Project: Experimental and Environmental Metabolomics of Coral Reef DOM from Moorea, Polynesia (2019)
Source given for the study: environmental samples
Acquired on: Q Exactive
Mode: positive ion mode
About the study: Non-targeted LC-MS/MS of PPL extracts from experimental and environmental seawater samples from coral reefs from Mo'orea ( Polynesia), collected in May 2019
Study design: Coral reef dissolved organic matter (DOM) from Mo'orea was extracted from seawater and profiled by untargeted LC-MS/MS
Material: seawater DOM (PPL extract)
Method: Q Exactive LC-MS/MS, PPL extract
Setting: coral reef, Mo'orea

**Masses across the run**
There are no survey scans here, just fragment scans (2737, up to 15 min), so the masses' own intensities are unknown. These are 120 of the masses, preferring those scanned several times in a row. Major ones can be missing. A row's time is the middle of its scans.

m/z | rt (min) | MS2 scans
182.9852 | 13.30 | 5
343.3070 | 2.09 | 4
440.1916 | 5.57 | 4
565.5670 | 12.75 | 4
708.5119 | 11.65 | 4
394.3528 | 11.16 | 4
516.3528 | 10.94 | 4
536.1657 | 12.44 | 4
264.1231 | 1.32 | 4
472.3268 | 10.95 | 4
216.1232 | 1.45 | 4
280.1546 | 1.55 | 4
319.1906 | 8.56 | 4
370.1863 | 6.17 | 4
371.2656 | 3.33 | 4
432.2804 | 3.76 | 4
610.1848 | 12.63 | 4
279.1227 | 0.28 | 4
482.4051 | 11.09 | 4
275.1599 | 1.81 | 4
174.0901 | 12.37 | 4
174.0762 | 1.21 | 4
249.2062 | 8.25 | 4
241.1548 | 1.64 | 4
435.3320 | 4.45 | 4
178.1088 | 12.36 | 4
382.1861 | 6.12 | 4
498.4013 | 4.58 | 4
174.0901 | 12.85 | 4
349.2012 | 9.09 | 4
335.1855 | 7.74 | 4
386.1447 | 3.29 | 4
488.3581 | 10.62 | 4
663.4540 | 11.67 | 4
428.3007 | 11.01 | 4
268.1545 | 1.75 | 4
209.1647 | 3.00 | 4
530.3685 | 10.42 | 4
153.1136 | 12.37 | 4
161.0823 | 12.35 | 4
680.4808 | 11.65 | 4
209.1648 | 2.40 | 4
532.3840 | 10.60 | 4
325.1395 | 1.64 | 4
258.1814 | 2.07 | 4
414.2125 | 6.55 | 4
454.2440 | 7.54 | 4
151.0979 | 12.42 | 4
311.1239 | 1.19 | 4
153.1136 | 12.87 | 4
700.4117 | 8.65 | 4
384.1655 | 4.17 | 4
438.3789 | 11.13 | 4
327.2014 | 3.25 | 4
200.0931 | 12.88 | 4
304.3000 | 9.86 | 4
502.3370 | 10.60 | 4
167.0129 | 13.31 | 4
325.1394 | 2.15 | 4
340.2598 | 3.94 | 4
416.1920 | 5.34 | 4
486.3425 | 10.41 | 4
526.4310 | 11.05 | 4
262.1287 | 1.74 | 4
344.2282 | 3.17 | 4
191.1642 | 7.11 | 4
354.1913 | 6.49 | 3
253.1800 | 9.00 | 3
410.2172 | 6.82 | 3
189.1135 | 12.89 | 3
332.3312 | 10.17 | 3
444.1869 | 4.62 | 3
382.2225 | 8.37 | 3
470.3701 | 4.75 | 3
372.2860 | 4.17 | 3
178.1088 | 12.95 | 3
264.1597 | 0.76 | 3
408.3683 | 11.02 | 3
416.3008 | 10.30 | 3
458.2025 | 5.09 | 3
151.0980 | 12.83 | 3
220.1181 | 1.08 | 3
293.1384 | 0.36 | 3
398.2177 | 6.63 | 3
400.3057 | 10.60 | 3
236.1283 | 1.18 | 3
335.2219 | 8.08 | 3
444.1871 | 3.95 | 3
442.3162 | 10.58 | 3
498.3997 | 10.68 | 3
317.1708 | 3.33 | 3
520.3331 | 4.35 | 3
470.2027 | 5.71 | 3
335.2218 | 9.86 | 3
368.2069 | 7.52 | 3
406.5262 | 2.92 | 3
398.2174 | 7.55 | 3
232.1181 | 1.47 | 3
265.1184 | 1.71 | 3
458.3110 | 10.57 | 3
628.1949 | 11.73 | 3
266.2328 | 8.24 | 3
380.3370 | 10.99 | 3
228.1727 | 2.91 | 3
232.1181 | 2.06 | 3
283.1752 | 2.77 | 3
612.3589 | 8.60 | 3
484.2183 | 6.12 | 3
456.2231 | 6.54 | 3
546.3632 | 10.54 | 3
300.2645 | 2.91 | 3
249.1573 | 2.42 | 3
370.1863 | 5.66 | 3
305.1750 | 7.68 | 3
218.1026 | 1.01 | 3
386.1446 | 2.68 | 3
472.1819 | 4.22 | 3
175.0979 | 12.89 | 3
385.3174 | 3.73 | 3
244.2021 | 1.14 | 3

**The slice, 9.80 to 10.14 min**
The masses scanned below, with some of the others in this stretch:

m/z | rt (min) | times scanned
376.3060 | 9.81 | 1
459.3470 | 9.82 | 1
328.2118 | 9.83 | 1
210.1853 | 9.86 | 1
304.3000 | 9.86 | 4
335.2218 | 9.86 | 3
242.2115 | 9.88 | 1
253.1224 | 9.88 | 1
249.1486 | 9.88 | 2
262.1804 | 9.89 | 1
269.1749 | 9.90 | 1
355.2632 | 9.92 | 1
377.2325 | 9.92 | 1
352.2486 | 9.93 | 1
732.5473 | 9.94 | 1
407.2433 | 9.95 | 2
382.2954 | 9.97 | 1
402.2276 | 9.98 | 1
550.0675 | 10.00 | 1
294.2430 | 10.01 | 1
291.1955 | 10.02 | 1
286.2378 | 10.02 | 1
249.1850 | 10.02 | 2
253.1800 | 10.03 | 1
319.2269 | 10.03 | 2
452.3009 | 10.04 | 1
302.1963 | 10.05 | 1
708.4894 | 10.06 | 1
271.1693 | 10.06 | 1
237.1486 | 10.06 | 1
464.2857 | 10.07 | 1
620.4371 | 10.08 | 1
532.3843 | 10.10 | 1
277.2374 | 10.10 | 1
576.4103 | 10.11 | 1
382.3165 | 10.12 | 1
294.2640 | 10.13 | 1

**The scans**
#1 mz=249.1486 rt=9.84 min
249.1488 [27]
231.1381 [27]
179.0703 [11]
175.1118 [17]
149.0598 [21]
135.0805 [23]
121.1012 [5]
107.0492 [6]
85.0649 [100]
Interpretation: Ion formula C15H21O3+; adduct and structure open.
Fragment ions:
- 249.1488 C15H21O3+ (precursor)
- 231.1381 C15H19O2+ loss of H2O
- 179.0703 C10H11O3+ loss of C5H10
- 175.1118 C12H15O+ loss of C3H6O2
- 149.0598 C9H9O2+
- 135.0805 C9H11O+
- 121.1012 C9H13+
- 107.0492 C7H7O+
- 85.0649 C5H9O+

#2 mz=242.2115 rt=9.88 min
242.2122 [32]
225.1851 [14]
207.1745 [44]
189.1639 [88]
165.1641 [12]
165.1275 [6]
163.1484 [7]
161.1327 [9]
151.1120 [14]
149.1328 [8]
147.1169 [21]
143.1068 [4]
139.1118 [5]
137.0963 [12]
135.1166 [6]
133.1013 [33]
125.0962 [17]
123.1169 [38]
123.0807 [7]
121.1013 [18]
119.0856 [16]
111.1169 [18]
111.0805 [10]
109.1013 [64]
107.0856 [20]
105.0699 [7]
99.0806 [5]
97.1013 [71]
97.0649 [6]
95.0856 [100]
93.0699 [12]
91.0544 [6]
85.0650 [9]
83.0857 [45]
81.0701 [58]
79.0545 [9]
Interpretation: Ion formula C14H28NO2+; adduct and structure open.
Fragment ions:
- 242.2122 C14H28NO2+ (precursor)
- 225.1851 C14H25O2+ loss of NH3
- 207.1745 C14H23O+ loss of H2O + NH3
- 189.1639 C14H21+ loss of 2 H2O + NH3
- 165.1641 C12H21+ loss of C2H7NO2
- 165.1275 C11H17O+
- 163.1484 C12H19+
- 161.1327 C12H17+
- 149.1328 C11H17+
- 147.1169 C11H15+
- 143.1068 C8H15O2+ loss of C6H13N
- 139.1118 C9H15O+
- 133.1013 C10H13+
- 125.0962 C8H13O+
- 123.1169 C9H15+
- 123.0807 C8H11O+
- 121.1013 C9H13+
- 119.0856 C9H11+
- 111.1169 C8H15+
- 111.0805 C7H11O+
- 109.1013 C8H13+
- 107.0856 C8H11+
- 105.0699 C8H9+
- 99.0806 C6H11O+
- 97.1013 C7H13+
- 97.0649 C6H9O+
- 95.0856 C7H11+
- 93.0699 C7H9+
- 91.0544 C7H7+
- 85.0650 C5H9O+
- 83.0857 C6H11+
- 81.0701 C6H9+
- 79.0545 C6H7+

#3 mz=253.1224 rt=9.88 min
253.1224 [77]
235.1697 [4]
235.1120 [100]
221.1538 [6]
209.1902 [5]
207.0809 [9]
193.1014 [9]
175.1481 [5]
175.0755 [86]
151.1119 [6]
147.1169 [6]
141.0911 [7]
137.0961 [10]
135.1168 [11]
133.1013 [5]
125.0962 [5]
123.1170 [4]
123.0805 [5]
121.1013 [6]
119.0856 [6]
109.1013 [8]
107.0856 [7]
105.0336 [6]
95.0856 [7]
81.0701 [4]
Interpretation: C17H17O2+; most likely C17H16O2 as [M+H]+. No structure assigned.
Fragment ions:
- 253.1224 C17H17O2+ (precursor)
- 235.1120 C17H15O+ loss of H2O
- 207.0809 C15H11O+ loss of C2H6O
- 193.1014 C15H13+ loss of C2H4O2
- 175.0755 C11H11O2+ loss of C6H6
- 137.0961 C9H13O+
- 133.1013 C10H13+
- 123.0805 C8H11O+
- 121.1013 C9H13+
- 119.0856 C9H11+
- 107.0856 C8H11+
- 105.0336 C7H5O+
- 95.0856 C7H11+
- 81.0701 C6H9+

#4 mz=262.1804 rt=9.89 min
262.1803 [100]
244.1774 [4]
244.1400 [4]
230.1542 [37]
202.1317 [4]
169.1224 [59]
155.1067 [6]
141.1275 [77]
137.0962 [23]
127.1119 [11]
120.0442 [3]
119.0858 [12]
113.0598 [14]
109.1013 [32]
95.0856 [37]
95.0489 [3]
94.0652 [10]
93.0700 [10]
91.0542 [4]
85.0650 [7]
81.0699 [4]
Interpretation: Ion formula C16H24NO2+; adduct and structure open.
Fragment ions:
- 262.1803 C16H24NO2+ (precursor)
- 230.1542 C15H20NO+ loss of CH4O
- 169.1224 C10H17O2+ loss of C6H7N
- 155.1067 C9H15O2+
- 141.1275 C9H17O+
- 137.0962 C9H13O+
- 127.1119 C8H15O+
- 120.0442 C7H6NO+
- 119.0858 C9H11+
- 113.0598 C6H9O2+
- 109.1013 C8H13+
- 95.0856 C7H11+
- 95.0489 C6H7O+
- 94.0652 C6H8N+
- 93.0700 C7H9+
- 91.0542 C7H7+
- 85.0650 C5H9O+
- 81.0699 C6H9+

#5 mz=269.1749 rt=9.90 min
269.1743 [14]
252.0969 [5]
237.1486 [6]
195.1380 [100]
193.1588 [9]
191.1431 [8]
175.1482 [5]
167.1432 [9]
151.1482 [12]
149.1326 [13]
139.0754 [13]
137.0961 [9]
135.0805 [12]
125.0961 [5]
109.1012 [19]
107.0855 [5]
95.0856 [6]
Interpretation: C15H25O4+; most likely C15H24O4 as [M+H]+. No structure assigned.
Fragment ions:
- 269.1743 C15H25O4+ (precursor)
- 237.1486 C14H21O3+ loss of CH4O
- 195.1380 C12H19O2+ loss of C3H6O2
- 193.1588 C13H21O+ loss of C2H4O3
- 191.1431 C13H19O+ loss of C2H6O3
- 175.1482 C13H19+ loss of C2H6O4
- 167.1432 C11H19O+
- 151.1482 C11H19+
- 149.1326 C11H17+
- 139.0754 C8H11O2+
- 137.0961 C9H13O+
- 135.0805 C9H11O+
- 125.0961 C8H13O+
- 109.1012 C8H13+
- 107.0855 C8H11+
- 95.0856 C7H11+

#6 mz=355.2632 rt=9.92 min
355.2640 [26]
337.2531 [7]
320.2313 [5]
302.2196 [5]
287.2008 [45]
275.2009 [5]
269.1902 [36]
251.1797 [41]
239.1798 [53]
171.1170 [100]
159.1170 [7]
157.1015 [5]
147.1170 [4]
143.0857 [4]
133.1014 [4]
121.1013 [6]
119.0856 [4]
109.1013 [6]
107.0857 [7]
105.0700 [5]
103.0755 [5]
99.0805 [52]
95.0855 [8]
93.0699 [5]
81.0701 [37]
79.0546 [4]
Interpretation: Ion formula C24H35O2+; adduct and structure open.
Fragment ions:
- 355.2640 C24H35O2+ (precursor)
- 337.2531 C24H33O+ loss of H2O
- 287.2008 C19H27O2+ loss of C5H8
- 275.2009 C18H27O2+ loss of C6H8
- 269.1902 C19H25O+ loss of C5H10O
- 251.1797 C19H23+
- 239.1798 C18H23+
- 171.1170 C13H15+
- 159.1170 C12H15+
- 157.1015 C12H13+
- 147.1170 C11H15+
- 143.0857 C11H11+
- 133.1014 C10H13+
- 121.1013 C9H13+
- 119.0856 C9H11+
- 109.1013 C8H13+
- 107.0857 C8H11+
- 105.0700 C8H9+
- 103.0755 C5H11O2+
- 99.0805 C6H11O+
- 95.0855 C7H11+
- 93.0699 C7H9+
- 81.0701 C6H9+
- 79.0546 C6H7+

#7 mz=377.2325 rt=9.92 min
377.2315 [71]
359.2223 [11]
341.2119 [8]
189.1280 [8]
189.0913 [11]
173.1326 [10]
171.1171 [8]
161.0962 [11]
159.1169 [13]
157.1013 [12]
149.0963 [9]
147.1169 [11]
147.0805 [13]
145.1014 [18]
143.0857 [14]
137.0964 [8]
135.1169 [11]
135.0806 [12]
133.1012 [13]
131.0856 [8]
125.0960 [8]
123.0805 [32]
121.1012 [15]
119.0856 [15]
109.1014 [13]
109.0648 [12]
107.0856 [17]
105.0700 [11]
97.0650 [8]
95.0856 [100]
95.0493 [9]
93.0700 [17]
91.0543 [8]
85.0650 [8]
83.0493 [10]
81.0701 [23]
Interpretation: Ion formula C22H33O5+; adduct and structure open.
Fragment ions:
- 377.2315 C22H33O5+ (precursor)
- 359.2223 C22H31O4+ loss of H2O
- 341.2119 C22H29O3+ loss of 2 H2O
- 189.1280 C13H17O+
- 189.0913 C12H13O2+
- 173.1326 C13H17+
- 171.1171 C13H15+
- 161.0962 C11H13O+
- 159.1169 C12H15+
- 157.1013 C12H13+
- 149.0963 C10H13O+
- 147.1169 C11H15+
- 147.0805 C10H11O+
- 145.1014 C11H13+
- 143.0857 C11H11+
- 137.0964 C9H13O+
- 135.1169 C10H15+
- 135.0806 C9H11O+
- 133.1012 C10H13+
- 131.0856 C10H11+
- 125.0960 C8H13O+
- 123.0805 C8H11O+
- 121.1012 C9H13+
- 119.0856 C9H11+
- 109.1014 C8H13+
- 109.0648 C7H9O+
- 107.0856 C8H11+
- 105.0700 C8H9+
- 97.0650 C6H9O+
- 95.0856 C7H11+
- 95.0493 C6H7O+
- 93.0700 C7H9+
- 91.0543 C7H7+
- 85.0650 C5H9O+
- 83.0493 C5H7O+
- 81.0701 C6H9+

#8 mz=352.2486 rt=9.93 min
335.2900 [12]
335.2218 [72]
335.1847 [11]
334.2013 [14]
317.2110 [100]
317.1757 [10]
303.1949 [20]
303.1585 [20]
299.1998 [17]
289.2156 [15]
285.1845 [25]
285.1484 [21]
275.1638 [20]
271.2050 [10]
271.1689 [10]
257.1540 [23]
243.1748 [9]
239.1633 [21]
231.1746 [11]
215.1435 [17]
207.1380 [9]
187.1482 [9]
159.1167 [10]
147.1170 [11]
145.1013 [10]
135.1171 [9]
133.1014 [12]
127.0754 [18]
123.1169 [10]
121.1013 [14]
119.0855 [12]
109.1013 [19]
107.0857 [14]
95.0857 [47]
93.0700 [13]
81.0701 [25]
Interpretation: C20H34NO4+; most likely C20H30O4 as [M+NH4]+. No structure assigned.
Fragment ions:
- 335.2218 C20H31O4+ loss of NH3
- 317.2110 C20H29O3+ loss of H2O + NH3
- 303.1949 C19H27O3+
- 299.1998 C20H27O2+ loss of 2 H2O + NH3
- 289.2156 C19H29O2+ loss of CH5NO2
- 285.1845 C19H25O2+
- 275.1638 C17H23O3+
- 271.2050 C19H27O+
- 271.1689 C18H23O2+
- 257.1540 C17H21O2+
- 243.1748 C17H23O+
- 231.1746 C16H23O+
- 207.1380 C13H19O2+
- 187.1482 C14H19+
- 159.1167 C12H15+
- 147.1170 C11H15+
- 145.1013 C11H13+
- 135.1171 C10H15+
- 133.1014 C10H13+
- 127.0754 C7H11O2+
- 123.1169 C9H15+
- 121.1013 C9H13+
- 119.0855 C9H11+
- 109.1013 C8H13+
- 107.0857 C8H11+
- 95.0857 C7H11+
- 93.0700 C7H9+
- 81.0701 C6H9+

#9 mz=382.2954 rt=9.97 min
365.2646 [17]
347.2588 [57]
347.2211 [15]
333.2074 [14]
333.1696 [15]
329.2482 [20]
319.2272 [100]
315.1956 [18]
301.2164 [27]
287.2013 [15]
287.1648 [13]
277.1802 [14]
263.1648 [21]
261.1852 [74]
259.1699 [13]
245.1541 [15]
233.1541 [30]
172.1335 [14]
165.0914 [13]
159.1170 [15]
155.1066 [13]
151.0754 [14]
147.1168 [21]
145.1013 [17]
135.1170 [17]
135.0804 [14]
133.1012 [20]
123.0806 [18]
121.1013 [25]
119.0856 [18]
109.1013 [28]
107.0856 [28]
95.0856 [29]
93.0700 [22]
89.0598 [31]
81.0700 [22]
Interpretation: C22H40NO4+; most likely C22H36O4 as [M+NH4]+. No structure assigned.
Fragment ions:
- 347.2588 C22H35O3+ loss of H2O + NH3
- 329.2482 C22H33O2+ loss of 2 H2O + NH3
- 319.2272 C20H31O3+
- 301.2164 C20H29O2+
- 287.2013 C19H27O2+
- 172.1335 C9H18NO2+
- 165.0914 C10H13O2+
- 159.1170 C12H15+
- 155.1066 C9H15O2+
- 151.0754 C9H11O2+
- 147.1168 C11H15+
- 145.1013 C11H13+
- 135.1170 C10H15+
- 135.0804 C9H11O+
- 133.1012 C10H13+
- 123.0806 C8H11O+
- 121.1013 C9H13+
- 119.0856 C9H11+
- 109.1013 C8H13+
- 107.0856 C8H11+
- 95.0856 C7H11+
- 93.0700 C7H9+
- 81.0700 C6H9+

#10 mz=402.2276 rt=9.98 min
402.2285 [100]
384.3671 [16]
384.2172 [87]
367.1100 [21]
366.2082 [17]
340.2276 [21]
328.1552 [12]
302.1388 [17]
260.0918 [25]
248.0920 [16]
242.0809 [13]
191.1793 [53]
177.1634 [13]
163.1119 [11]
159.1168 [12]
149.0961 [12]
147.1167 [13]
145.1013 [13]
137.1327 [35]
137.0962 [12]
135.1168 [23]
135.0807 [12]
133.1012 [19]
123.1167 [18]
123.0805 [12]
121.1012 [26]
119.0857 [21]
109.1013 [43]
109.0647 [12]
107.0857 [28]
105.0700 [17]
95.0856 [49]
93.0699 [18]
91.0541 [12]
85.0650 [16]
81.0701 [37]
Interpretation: Ion formula C23H32NO5+; adduct and structure open.
Fragment ions:
- 402.2285 C23H32NO5+ (precursor)
- 384.2172 C23H30NO4+ loss of H2O
- 340.2276 C22H30NO2+ loss of CH2O3
- 328.1552 C19H22NO4+ loss of C4H10O
- 302.1388 C17H20NO4+
- 260.0918 C14H14NO4+
- 248.0920 C13H14NO4+
- 242.0809 C14H12NO3+
- 191.1793 C14H23+
- 177.1634 C13H21+
- 163.1119 C11H15O+
- 159.1168 C12H15+
- 149.0961 C10H13O+
- 147.1167 C11H15+
- 145.1013 C11H13+
- 137.1327 C10H17+
- 137.0962 C9H13O+
- 135.1168 C10H15+
- 135.0807 C9H11O+
- 133.1012 C10H13+
- 123.1167 C9H15+
- 123.0805 C8H11O+
- 121.1012 C9H13+
- 119.0857 C9H11+
- 109.1013 C8H13+
- 109.0647 C7H9O+
- 107.0857 C8H11+
- 105.0700 C8H9+
- 95.0856 C7H11+
- 93.0699 C7H9+
- 91.0541 C7H7+
- 85.0650 C5H9O+
- 81.0701 C6H9+

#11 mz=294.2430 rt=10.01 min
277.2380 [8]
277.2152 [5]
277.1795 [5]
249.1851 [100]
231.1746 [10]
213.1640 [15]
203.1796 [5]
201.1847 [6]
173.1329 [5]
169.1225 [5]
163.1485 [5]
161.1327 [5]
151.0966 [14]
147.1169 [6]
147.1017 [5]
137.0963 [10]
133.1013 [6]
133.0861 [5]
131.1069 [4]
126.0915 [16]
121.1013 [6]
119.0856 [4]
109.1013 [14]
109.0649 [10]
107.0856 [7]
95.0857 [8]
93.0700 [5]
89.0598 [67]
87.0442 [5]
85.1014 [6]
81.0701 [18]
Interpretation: Ion formula C18H32NO2+; adduct and structure open.
Fragment ions:
- 249.1851 C16H25O2+ loss of C2H7N
- 231.1746 C16H23O+
- 213.1640 C16H21+
- 203.1796 C15H23+ loss of C3H9NO2
- 201.1847 C12H25O2+ loss of C6H7N
- 169.1225 C10H17O2+
- 163.1485 C12H19+
- 161.1327 C12H17+
- 147.1169 C11H15+
- 137.0963 C9H13O+
- 133.1013 C10H13+
- 131.1069 C7H15O2+
- 126.0915 C7H12NO+
- 121.1013 C9H13+
- 119.0856 C9H11+
- 109.1013 C8H13+
- 109.0649 C7H9O+
- 107.0856 C8H11+
- 95.0857 C7H11+
- 93.0700 C7H9+
- 87.0442 C4H7O2+
- 85.1014 C6H13+
- 81.0701 C6H9+

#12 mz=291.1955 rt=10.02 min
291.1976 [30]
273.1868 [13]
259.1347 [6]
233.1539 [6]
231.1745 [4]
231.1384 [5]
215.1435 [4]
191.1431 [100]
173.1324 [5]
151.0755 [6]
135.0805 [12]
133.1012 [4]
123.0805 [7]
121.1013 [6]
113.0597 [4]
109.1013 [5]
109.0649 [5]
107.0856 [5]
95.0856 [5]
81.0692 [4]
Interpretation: Ion formula C18H27O3+; adduct and structure open.
Fragment ions:
- 291.1976 C18H27O3+ (precursor)
- 233.1539 C15H21O2+ loss of C3H6O
- 231.1745 C16H23O+ loss of C2H4O2
- 231.1384 C15H19O2+ loss of C3H8O
- 215.1435 C15H19O+ loss of C3H8O2
- 191.1431 C13H19O+
- 173.1324 C13H17+
- 151.0755 C9H11O2+
- 135.0805 C9H11O+
- 133.1012 C10H13+
- 123.0805 C8H11O+
- 121.1013 C9H13+
- 113.0597 C6H9O2+
- 109.1013 C8H13+
- 109.0649 C7H9O+
- 107.0856 C8H11+
- 95.0856 C7H11+
- 81.0692 C6H9+

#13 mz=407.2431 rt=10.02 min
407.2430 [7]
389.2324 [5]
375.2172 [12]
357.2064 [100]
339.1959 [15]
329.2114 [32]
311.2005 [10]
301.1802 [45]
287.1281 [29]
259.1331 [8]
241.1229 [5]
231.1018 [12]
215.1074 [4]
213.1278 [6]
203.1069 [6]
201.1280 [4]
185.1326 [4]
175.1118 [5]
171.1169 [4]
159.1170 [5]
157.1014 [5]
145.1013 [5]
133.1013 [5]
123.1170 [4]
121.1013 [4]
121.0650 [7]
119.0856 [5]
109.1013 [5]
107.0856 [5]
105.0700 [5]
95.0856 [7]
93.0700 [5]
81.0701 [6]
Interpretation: C23H35O6+; most likely C23H34O6 as [M+H]+. No structure assigned.
Fragment ions:
- 407.2430 C23H35O6+ (precursor)
- 389.2324 C23H33O5+ loss of H2O
- 375.2172 C22H31O5+ loss of CH4O
- 357.2064 C22H29O4+
- 339.1959 C22H27O3+
- 329.2114 C21H29O3+ loss of C2H6O3
- 311.2005 C21H27O2+
- 301.1802 C19H25O3+
- 259.1331 C16H19O3+
- 231.1018 C14H15O3+
- 215.1074 C14H15O2+
- 213.1278 C15H17O+
- 203.1069 C13H15O2+
- 201.1280 C14H17O+
- 185.1326 C14H17+
- 175.1118 C12H15O+
- 171.1169 C13H15+
- 159.1170 C12H15+
- 157.1014 C12H13+
- 145.1013 C11H13+
- 133.1013 C10H13+
- 123.1170 C9H15+
- 121.1013 C9H13+
- 121.0650 C8H9O+
- 119.0856 C9H11+
- 109.1013 C8H13+
- 107.0856 C8H11+
- 105.0700 C8H9+
- 95.0856 C7H11+
- 93.0700 C7H9+
- 81.0701 C6H9+

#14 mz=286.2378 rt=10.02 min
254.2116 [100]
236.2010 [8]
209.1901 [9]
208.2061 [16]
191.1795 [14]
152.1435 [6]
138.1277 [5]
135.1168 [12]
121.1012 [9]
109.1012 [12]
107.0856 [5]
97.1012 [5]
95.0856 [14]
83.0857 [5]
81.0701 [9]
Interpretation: C16H32NO3+; most likely C16H31NO3 as [M+H]+. No structure assigned.
Fragment ions:
- 254.2116 C15H28NO2+ loss of CH4O
- 236.2010 C15H26NO+
- 209.1901 C14H25O+ loss of C2H7NO2
- 208.2061 C14H26N+ loss of C2H6O3
- 191.1795 C14H23+
- 152.1435 C10H18N+
- 138.1277 C9H16N+
- 135.1168 C10H15+
- 121.1012 C9H13+
- 109.1012 C8H13+
- 107.0856 C8H11+
- 97.1012 C7H13+
- 95.0856 C7H11+
- 83.0857 C6H11+
- 81.0701 C6H9+

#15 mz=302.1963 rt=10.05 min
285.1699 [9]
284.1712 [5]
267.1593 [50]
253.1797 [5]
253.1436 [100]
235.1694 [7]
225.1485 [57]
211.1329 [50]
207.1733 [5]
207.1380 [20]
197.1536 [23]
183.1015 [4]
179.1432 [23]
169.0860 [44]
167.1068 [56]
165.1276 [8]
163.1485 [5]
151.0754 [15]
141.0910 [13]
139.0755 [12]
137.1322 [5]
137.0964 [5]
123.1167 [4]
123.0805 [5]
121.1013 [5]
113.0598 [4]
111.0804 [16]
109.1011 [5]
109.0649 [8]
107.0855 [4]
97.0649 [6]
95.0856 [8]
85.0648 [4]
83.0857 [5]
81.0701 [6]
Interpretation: Ion formula C15H28NO5+; adduct and structure open.
Fragment ions:
- 285.1699 C15H25O5+ loss of NH3
- 267.1593 C15H23O4+ loss of H2O + NH3
- 253.1436 C14H21O4+
- 225.1485 C13H21O3+ loss of C2H7NO2
- 211.1329 C12H19O3+ loss of C3H9NO2
- 207.1380 C13H19O2+
- 197.1536 C12H21O2+
- 183.1015 C10H15O3+
- 179.1432 C12H19O+
- 169.0860 C9H13O3+
- 167.1068 C10H15O2+
- 165.1276 C11H17O+
- 163.1485 C12H19+
- 151.0754 C9H11O2+
- 141.0910 C8H13O2+
- 139.0755 C8H11O2+
- 137.1322 C10H17+
- 137.0964 C9H13O+
- 123.1167 C9H15+
- 123.0805 C8H11O+
- 121.1013 C9H13+
- 113.0598 C6H9O2+
- 111.0804 C7H11O+
- 109.1011 C8H13+
- 109.0649 C7H9O+
- 107.0855 C8H11+
- 97.0649 C6H9O+
- 95.0856 C7H11+
- 85.0648 C5H9O+
- 83.0857 C6H11+
- 81.0701 C6H9+

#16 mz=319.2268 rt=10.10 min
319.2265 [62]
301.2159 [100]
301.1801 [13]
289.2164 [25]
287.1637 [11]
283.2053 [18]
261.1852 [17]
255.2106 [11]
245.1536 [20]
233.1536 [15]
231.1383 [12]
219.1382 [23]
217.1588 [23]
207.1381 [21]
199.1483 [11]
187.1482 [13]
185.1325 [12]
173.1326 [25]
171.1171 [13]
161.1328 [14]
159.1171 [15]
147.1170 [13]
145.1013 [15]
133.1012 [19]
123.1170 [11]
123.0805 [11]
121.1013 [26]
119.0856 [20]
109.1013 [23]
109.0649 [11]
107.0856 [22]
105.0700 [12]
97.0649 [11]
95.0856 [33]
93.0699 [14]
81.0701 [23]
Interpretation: Ion formula C20H31O3+; adduct and structure open.
Fragment ions:
- 319.2265 C20H31O3+ (precursor)
- 301.2159 C20H29O2+ loss of H2O
- 289.2164 C19H29O2+ loss of CH2O
- 283.2053 C20H27O+ loss of 2 H2O
- 261.1852 C17H25O2+ loss of C3H6O
- 255.2106 C19H27+ loss of CH2O2 + H2O
- 245.1536 C16H21O2+ loss of C4H10O
- 233.1536 C15H21O2+ loss of C5H10O
- 231.1383 C15H19O2+ loss of C5H12O
- 219.1382 C14H19O2+
- 217.1588 C15H21O+
- 207.1381 C13H19O2+
- 199.1483 C15H19+
- 187.1482 C14H19+
- 185.1325 C14H17+
- 173.1326 C13H17+
- 171.1171 C13H15+
- 161.1328 C12H17+
- 159.1171 C12H15+
- 147.1170 C11H15+
- 145.1013 C11H13+
- 133.1012 C10H13+
- 123.1170 C9H15+
- 123.0805 C8H11O+
- 121.1013 C9H13+
- 119.0856 C9H11+
- 109.1013 C8H13+
- 109.0649 C7H9O+
- 107.0856 C8H11+
- 105.0700 C8H9+
- 97.0649 C6H9O+
- 95.0856 C7H11+
- 93.0699 C7H9+
- 81.0701 C6H9+

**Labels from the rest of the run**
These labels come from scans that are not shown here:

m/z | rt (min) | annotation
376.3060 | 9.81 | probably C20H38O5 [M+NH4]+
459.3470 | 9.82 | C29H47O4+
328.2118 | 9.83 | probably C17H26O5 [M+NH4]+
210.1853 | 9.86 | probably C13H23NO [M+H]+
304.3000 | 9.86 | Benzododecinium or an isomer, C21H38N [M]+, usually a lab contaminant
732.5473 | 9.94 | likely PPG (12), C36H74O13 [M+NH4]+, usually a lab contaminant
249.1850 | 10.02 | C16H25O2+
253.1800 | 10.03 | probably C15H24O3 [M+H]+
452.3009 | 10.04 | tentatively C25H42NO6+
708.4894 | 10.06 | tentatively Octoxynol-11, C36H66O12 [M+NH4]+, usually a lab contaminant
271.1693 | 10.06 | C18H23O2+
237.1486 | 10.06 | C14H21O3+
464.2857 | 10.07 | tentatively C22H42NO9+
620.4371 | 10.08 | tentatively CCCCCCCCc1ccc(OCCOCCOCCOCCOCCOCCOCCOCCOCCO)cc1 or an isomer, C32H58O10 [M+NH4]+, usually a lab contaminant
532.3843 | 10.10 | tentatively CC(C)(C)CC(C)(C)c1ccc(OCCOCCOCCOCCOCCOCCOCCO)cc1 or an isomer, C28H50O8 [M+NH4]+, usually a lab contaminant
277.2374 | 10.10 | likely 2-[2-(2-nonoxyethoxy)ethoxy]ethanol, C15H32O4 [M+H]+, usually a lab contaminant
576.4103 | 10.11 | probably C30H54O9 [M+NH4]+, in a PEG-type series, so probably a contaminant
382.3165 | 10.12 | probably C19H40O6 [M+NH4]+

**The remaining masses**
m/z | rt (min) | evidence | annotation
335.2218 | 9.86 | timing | probably [M+H]+ of the molecule that gives 352.2486 (C20H30O4)
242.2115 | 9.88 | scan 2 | C14H28NO2+
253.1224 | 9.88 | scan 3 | probably C17H16O2 [M+H]+
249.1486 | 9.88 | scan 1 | C15H21O3+
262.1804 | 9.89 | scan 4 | C16H24NO2+
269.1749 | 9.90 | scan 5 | probably C15H24O4 [M+H]+
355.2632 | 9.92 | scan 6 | C24H35O2+
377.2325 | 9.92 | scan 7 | C22H33O5+
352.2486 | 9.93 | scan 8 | probably C20H30O4 [M+NH4]+
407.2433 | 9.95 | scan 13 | probably C23H34O6 [M+H]+
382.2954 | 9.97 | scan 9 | probably C22H36O4 [M+NH4]+
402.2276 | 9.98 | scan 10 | C23H32NO5+
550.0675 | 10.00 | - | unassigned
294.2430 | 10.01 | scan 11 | C18H32NO2+
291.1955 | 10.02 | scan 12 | C18H27O3+
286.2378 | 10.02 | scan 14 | probably C16H31NO3 [M+H]+
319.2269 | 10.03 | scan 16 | C20H31O3+
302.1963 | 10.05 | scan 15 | C15H28NO5+
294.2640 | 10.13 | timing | probably [M+NH4]+ of the molecule that gives 277.2374 (likely 2-[2-(2-nonoxyethoxy)ethoxy]ethanol), usually a lab contaminant

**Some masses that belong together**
- At 9.93 min, 2 masses probably come from one molecule, C20H30O4: 352.2486 [M+NH4]+ and 335.2218 [M+H]+.
- At 10.10 min, 2 masses probably come from one molecule, likely 2-[2-(2-nonoxyethoxy)ethoxy]ethanol (C15H32O4), usually a lab contaminant: 277.2374 [M+H]+ and 294.2640 [M+NH4]+.